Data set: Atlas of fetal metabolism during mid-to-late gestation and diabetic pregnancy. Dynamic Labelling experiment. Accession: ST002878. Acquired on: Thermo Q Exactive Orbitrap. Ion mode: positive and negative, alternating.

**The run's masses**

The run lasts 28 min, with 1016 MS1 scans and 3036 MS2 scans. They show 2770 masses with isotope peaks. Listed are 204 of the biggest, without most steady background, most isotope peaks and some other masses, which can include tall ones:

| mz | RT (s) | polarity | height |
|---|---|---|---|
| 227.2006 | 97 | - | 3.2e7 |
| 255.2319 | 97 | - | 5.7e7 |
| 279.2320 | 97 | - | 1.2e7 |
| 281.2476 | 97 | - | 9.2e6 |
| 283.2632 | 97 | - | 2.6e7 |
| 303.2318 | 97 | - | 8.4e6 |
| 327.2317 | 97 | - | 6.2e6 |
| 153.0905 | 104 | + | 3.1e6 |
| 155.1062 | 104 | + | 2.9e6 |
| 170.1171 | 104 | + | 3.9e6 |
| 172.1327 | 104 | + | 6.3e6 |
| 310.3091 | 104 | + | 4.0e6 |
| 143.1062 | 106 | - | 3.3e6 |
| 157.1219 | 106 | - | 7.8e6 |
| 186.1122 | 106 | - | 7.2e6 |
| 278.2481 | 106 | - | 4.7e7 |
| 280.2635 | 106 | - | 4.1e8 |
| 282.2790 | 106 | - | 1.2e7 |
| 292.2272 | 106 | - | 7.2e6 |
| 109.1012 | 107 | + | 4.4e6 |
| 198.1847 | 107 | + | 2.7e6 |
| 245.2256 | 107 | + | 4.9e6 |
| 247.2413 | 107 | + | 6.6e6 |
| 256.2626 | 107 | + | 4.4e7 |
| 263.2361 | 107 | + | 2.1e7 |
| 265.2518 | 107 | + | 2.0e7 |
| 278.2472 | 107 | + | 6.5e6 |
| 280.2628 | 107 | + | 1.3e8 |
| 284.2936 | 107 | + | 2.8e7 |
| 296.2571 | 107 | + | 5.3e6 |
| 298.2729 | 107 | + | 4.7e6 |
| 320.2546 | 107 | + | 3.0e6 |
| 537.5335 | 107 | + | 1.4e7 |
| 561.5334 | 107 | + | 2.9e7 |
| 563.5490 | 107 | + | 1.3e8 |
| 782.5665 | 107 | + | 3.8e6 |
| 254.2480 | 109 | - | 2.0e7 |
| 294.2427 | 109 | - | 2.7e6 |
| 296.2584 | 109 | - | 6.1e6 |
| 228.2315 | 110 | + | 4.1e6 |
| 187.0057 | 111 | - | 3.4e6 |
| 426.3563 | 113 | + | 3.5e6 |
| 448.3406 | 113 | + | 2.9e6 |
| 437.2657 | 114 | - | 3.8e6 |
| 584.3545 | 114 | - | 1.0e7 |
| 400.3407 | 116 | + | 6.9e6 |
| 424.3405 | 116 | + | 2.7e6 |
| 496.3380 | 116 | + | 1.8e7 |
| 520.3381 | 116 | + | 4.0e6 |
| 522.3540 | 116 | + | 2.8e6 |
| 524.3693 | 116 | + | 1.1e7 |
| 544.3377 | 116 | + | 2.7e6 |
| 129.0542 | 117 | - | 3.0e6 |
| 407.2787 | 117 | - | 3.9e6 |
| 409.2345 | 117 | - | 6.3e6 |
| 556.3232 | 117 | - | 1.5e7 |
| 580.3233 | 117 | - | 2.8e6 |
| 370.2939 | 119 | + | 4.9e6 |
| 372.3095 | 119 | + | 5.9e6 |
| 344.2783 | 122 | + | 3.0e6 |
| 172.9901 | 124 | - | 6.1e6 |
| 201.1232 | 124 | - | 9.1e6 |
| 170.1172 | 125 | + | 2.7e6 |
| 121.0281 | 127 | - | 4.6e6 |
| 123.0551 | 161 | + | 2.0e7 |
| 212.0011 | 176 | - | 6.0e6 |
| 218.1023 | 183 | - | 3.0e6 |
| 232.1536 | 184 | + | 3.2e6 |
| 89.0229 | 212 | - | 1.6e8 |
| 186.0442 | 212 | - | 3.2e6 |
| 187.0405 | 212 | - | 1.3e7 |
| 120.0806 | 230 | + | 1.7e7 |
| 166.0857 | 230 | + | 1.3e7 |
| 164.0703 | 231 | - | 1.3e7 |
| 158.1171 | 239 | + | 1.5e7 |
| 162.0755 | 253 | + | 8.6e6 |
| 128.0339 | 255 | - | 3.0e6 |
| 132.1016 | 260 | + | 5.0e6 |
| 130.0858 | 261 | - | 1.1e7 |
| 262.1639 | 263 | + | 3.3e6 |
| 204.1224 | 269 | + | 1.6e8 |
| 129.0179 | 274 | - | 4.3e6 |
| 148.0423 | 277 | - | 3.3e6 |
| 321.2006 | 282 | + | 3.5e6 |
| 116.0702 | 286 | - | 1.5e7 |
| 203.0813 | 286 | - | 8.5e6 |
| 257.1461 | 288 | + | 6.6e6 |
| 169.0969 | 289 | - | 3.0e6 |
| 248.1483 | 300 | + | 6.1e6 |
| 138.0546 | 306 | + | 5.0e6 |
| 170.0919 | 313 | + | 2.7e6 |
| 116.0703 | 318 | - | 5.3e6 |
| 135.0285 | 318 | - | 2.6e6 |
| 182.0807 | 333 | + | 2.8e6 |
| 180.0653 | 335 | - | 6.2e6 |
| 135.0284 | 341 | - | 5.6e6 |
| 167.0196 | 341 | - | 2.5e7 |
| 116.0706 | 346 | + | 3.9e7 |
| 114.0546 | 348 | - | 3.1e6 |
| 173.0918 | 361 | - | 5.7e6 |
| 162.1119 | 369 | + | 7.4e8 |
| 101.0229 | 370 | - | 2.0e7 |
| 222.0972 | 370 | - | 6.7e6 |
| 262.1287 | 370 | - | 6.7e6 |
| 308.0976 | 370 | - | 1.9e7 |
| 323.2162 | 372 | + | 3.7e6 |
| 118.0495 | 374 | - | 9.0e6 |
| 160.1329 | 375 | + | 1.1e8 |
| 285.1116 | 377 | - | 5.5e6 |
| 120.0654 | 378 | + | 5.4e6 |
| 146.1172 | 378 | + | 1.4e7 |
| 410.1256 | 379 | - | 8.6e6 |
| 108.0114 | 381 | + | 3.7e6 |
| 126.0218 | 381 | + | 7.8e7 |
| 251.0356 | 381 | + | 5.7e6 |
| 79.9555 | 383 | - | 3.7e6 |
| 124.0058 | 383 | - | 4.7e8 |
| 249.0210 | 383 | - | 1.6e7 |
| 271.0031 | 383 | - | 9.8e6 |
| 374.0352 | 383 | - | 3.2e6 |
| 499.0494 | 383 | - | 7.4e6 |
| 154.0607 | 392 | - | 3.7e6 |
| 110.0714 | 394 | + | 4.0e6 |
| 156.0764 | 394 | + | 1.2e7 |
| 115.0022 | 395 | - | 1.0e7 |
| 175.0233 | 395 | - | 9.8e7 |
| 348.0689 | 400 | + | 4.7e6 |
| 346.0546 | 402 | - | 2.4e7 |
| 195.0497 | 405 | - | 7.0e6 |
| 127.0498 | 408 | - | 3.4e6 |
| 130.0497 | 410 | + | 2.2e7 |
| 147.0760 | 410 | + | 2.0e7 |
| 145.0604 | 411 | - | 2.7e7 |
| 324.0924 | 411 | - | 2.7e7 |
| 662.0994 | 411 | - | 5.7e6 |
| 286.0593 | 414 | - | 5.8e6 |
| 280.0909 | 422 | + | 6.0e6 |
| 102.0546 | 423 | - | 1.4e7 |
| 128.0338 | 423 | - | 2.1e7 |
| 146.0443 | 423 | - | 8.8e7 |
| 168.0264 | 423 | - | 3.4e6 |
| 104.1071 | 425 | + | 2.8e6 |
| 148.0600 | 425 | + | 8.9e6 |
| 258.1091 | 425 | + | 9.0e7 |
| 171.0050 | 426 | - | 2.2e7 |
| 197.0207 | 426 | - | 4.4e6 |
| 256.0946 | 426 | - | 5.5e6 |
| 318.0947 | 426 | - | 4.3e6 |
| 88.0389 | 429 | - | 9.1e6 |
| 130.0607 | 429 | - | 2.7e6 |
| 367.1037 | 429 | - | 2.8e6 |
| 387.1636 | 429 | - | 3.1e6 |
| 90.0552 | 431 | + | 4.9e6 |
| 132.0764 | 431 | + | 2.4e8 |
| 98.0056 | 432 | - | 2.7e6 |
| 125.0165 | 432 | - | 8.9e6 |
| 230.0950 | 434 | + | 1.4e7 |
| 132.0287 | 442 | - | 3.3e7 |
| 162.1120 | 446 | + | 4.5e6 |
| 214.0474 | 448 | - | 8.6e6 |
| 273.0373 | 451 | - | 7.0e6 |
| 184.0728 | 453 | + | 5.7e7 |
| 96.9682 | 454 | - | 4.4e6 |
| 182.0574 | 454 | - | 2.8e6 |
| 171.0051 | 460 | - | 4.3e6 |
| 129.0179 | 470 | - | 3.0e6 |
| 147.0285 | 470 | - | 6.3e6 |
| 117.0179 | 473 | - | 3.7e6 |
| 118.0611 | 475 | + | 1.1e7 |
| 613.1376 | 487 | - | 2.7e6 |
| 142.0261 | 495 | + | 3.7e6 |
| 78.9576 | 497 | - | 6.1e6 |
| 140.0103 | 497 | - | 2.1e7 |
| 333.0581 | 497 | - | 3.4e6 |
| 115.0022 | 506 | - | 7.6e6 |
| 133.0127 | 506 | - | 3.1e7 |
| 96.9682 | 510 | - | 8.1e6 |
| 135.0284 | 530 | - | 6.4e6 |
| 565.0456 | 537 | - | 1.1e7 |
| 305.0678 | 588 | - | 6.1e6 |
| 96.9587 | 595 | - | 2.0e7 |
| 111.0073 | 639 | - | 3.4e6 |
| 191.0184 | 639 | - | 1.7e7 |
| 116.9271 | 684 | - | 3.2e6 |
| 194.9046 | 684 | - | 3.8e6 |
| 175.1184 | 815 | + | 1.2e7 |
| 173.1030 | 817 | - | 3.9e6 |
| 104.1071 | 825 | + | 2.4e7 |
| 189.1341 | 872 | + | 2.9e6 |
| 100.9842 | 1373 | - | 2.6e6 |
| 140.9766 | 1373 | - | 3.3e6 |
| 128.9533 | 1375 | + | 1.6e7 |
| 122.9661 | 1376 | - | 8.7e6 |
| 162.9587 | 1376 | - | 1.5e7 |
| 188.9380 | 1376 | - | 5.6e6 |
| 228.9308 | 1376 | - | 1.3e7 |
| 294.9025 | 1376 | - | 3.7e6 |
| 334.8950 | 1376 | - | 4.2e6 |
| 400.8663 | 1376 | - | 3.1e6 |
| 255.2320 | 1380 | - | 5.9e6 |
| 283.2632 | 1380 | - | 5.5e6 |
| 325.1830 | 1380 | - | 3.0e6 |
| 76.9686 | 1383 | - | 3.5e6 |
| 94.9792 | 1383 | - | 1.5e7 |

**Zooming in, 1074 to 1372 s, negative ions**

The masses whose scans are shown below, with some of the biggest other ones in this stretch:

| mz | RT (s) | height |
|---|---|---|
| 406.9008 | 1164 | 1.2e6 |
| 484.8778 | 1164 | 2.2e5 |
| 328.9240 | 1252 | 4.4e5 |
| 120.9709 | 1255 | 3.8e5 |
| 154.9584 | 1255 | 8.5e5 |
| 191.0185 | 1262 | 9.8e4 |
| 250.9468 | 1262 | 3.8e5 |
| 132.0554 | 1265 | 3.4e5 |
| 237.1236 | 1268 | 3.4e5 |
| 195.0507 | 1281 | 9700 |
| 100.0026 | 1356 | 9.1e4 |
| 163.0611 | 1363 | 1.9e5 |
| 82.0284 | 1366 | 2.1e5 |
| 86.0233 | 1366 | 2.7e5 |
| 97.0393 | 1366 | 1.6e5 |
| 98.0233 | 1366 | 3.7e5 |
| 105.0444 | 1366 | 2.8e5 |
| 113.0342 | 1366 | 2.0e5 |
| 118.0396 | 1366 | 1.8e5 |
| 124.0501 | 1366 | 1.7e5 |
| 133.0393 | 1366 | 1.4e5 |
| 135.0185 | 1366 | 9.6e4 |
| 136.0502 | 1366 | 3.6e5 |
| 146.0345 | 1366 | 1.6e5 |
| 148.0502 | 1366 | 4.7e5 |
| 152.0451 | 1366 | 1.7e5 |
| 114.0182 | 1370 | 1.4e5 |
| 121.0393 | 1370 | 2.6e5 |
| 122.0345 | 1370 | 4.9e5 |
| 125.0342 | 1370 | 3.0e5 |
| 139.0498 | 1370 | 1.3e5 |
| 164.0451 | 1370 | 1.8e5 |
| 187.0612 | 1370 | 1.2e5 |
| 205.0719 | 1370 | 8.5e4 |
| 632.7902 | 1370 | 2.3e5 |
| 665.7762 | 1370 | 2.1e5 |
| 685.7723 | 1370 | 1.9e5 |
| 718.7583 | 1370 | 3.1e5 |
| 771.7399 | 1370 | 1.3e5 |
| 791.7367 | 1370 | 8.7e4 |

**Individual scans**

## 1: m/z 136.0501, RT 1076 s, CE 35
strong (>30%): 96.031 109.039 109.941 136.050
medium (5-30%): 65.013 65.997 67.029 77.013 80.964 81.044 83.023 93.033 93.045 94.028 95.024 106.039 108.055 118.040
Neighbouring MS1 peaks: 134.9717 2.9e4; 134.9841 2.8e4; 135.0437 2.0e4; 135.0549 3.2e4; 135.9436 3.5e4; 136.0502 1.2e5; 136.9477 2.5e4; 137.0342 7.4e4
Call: Neutral losses: H2O to 118.040, HCN to 109.039, CO to 108.055, CH2O to 106.039.

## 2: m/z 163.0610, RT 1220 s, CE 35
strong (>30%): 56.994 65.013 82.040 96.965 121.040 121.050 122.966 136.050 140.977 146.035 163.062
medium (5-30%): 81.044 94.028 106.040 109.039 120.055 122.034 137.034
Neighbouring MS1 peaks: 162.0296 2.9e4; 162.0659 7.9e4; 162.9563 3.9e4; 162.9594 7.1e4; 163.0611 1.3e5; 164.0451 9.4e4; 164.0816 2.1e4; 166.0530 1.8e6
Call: Ion formula probably C6H11O5-. Another ion of the same compound would help confirm this. Much of the strong signal is not assigned to this ion. The spectrum may be mixed.

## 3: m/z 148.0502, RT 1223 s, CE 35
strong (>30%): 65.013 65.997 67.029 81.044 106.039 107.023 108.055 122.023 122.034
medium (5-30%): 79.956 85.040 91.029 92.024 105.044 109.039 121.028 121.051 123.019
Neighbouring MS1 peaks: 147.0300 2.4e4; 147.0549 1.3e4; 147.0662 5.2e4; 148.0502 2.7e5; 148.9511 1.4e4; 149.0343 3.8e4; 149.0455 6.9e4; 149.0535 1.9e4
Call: Neutral losses: C2H2O to 106.039, HNCO to 105.044.

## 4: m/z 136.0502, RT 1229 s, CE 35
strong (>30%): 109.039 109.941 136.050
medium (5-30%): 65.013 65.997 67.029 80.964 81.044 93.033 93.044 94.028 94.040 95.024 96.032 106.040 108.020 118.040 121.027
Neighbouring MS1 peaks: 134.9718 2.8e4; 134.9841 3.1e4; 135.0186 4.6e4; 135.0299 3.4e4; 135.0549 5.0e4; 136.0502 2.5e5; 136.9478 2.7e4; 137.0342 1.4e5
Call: Neutral losses: H2O to 118.040, HCN to 109.039, CH2O to 106.040, C2H2O to 94.040. Small ions: 108.020 C4H2N3O-.

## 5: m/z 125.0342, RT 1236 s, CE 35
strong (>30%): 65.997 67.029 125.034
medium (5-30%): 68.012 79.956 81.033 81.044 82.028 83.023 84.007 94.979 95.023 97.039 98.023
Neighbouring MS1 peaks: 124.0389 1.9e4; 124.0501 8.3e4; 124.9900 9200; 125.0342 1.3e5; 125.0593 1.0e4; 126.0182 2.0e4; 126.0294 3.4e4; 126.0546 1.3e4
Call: Neutral losses: HCN to 98.023, CH2O to 95.023, C2H2O to 83.023, HNCO to 82.028.

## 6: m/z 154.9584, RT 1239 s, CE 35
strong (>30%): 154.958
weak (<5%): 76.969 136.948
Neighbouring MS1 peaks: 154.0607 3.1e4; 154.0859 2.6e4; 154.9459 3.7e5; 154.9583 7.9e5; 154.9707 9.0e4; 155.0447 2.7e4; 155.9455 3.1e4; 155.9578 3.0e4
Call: Likely inorganic or metal-containing ion. This scan alone may not settle the call.

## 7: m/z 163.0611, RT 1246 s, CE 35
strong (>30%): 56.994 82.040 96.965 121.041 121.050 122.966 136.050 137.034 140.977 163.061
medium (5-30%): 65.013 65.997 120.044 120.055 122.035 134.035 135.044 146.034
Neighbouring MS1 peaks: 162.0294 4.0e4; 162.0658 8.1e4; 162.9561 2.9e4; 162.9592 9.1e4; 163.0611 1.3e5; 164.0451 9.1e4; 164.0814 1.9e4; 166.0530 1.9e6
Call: Ion formula probably C6H11O5-. Another ion of the same compound would help confirm this. Much of the strong signal is not assigned to this ion. The spectrum may be mixed.

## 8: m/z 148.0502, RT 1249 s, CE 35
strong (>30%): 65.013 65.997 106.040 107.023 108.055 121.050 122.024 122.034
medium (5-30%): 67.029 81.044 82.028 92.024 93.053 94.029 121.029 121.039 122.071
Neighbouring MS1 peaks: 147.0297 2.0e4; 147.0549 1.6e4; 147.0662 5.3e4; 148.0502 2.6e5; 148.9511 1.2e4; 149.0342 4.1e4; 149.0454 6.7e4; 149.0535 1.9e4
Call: Neutral losses: HCN to 121.039, C2H2O to 106.040.

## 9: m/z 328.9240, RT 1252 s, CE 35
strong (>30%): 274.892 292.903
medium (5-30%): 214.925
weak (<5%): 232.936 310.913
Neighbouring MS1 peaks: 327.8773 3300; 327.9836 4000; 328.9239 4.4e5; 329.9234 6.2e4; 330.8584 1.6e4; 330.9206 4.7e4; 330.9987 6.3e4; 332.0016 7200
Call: Likely inorganic or metal-containing ion.

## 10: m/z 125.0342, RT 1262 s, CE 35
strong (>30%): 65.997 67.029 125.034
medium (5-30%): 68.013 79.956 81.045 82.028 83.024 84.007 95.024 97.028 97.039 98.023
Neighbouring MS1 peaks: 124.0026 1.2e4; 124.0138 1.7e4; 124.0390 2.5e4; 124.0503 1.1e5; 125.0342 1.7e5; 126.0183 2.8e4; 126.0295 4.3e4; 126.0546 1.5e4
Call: Neutral losses: HCN to 98.023, CO to 97.039, CH2O to 95.024, C2H2O to 83.024.

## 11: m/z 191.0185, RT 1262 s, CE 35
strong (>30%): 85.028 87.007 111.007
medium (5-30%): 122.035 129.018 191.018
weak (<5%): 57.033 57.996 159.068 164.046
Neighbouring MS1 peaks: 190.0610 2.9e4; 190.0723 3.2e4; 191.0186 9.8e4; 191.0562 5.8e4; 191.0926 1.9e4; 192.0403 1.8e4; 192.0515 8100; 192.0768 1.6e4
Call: Composition C6H7O7-; not identified further. This scan alone may not settle the call.

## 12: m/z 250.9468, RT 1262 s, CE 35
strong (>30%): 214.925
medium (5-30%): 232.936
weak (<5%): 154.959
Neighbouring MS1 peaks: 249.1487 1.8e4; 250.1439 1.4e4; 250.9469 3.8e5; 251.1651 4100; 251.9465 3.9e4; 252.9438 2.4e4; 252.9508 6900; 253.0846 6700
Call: Likely inorganic or metal-containing ion.

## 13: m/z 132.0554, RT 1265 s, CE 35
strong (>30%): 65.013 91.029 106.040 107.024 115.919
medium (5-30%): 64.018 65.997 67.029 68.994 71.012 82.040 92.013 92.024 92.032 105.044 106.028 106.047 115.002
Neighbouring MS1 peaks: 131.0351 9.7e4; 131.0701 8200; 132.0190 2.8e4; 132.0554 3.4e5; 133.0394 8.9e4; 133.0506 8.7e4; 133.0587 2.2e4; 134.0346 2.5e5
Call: Ion formula probably C7H6N3-. The call may need more than this one scan. Much of the strong signal is not assigned to this ion.

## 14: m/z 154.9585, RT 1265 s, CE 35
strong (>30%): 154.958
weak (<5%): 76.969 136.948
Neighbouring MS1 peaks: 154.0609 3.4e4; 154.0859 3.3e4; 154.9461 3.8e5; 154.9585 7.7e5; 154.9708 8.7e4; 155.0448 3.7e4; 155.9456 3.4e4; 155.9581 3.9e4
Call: Likely inorganic or metal-containing ion. This scan alone may not settle the call.

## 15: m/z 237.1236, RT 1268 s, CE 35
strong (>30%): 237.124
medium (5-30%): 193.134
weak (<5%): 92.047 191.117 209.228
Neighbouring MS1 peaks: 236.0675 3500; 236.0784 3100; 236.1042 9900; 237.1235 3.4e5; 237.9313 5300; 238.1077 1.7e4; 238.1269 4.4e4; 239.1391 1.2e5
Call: Ion formula probably C12H17N2O3-.
Peak assignments: 193.134 = C11H17N2O- (CO2 lost); 237.124 = C12H17N2O3- precursor

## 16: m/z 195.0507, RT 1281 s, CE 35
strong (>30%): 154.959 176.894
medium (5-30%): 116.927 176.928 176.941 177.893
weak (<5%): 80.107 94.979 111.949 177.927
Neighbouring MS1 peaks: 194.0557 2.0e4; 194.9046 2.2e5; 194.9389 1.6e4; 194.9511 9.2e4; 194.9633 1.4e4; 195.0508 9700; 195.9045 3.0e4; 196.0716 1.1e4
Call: Likely inorganic or metal-containing ion. The spectrum may be mixed.

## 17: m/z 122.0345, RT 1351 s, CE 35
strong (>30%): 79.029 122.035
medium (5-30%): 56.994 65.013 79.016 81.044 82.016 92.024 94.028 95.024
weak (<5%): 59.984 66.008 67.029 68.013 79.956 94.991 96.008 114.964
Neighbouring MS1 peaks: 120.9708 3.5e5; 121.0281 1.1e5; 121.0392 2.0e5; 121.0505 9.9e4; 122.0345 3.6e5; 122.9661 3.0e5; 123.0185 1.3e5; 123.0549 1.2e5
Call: Neutral losses: HCN to 95.024, CH2O to 92.024, HNCO to 79.029.

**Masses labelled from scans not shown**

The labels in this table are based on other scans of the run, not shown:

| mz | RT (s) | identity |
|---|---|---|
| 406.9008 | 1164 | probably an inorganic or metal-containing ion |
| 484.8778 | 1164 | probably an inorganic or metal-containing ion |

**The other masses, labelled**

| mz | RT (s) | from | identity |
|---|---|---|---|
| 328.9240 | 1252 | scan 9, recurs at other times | probably an inorganic or metal-containing ion (perhaps background, or a peak's tail) |
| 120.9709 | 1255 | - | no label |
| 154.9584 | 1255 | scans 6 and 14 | probably an inorganic or metal-containing ion |
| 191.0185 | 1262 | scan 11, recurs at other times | probably C6H7O7- (perhaps background, or a peak's tail) |
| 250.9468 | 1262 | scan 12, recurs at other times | probably an inorganic or metal-containing ion (perhaps background, or a peak's tail) |
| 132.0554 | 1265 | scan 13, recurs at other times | tentatively C7H6N3- (the spectrum may be mixed) (perhaps background, or a peak's tail) |
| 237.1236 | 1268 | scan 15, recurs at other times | tentatively C12H17N2O3- (perhaps background, or a peak's tail) |
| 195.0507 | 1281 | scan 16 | probably an inorganic or metal-containing ion |
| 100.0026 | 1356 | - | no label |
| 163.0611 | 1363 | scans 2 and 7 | tentatively C6H11O5- (the spectrum may be mixed) |
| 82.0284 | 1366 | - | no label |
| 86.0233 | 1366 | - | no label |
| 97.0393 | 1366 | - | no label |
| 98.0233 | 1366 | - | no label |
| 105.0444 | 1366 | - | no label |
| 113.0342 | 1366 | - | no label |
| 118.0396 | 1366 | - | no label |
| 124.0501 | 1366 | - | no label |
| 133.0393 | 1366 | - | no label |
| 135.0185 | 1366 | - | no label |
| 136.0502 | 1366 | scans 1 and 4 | no label |
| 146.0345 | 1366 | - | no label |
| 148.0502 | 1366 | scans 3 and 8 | no label |
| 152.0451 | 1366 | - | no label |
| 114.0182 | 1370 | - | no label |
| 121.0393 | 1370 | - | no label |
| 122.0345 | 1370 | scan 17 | no label |
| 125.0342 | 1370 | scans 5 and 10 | no label |
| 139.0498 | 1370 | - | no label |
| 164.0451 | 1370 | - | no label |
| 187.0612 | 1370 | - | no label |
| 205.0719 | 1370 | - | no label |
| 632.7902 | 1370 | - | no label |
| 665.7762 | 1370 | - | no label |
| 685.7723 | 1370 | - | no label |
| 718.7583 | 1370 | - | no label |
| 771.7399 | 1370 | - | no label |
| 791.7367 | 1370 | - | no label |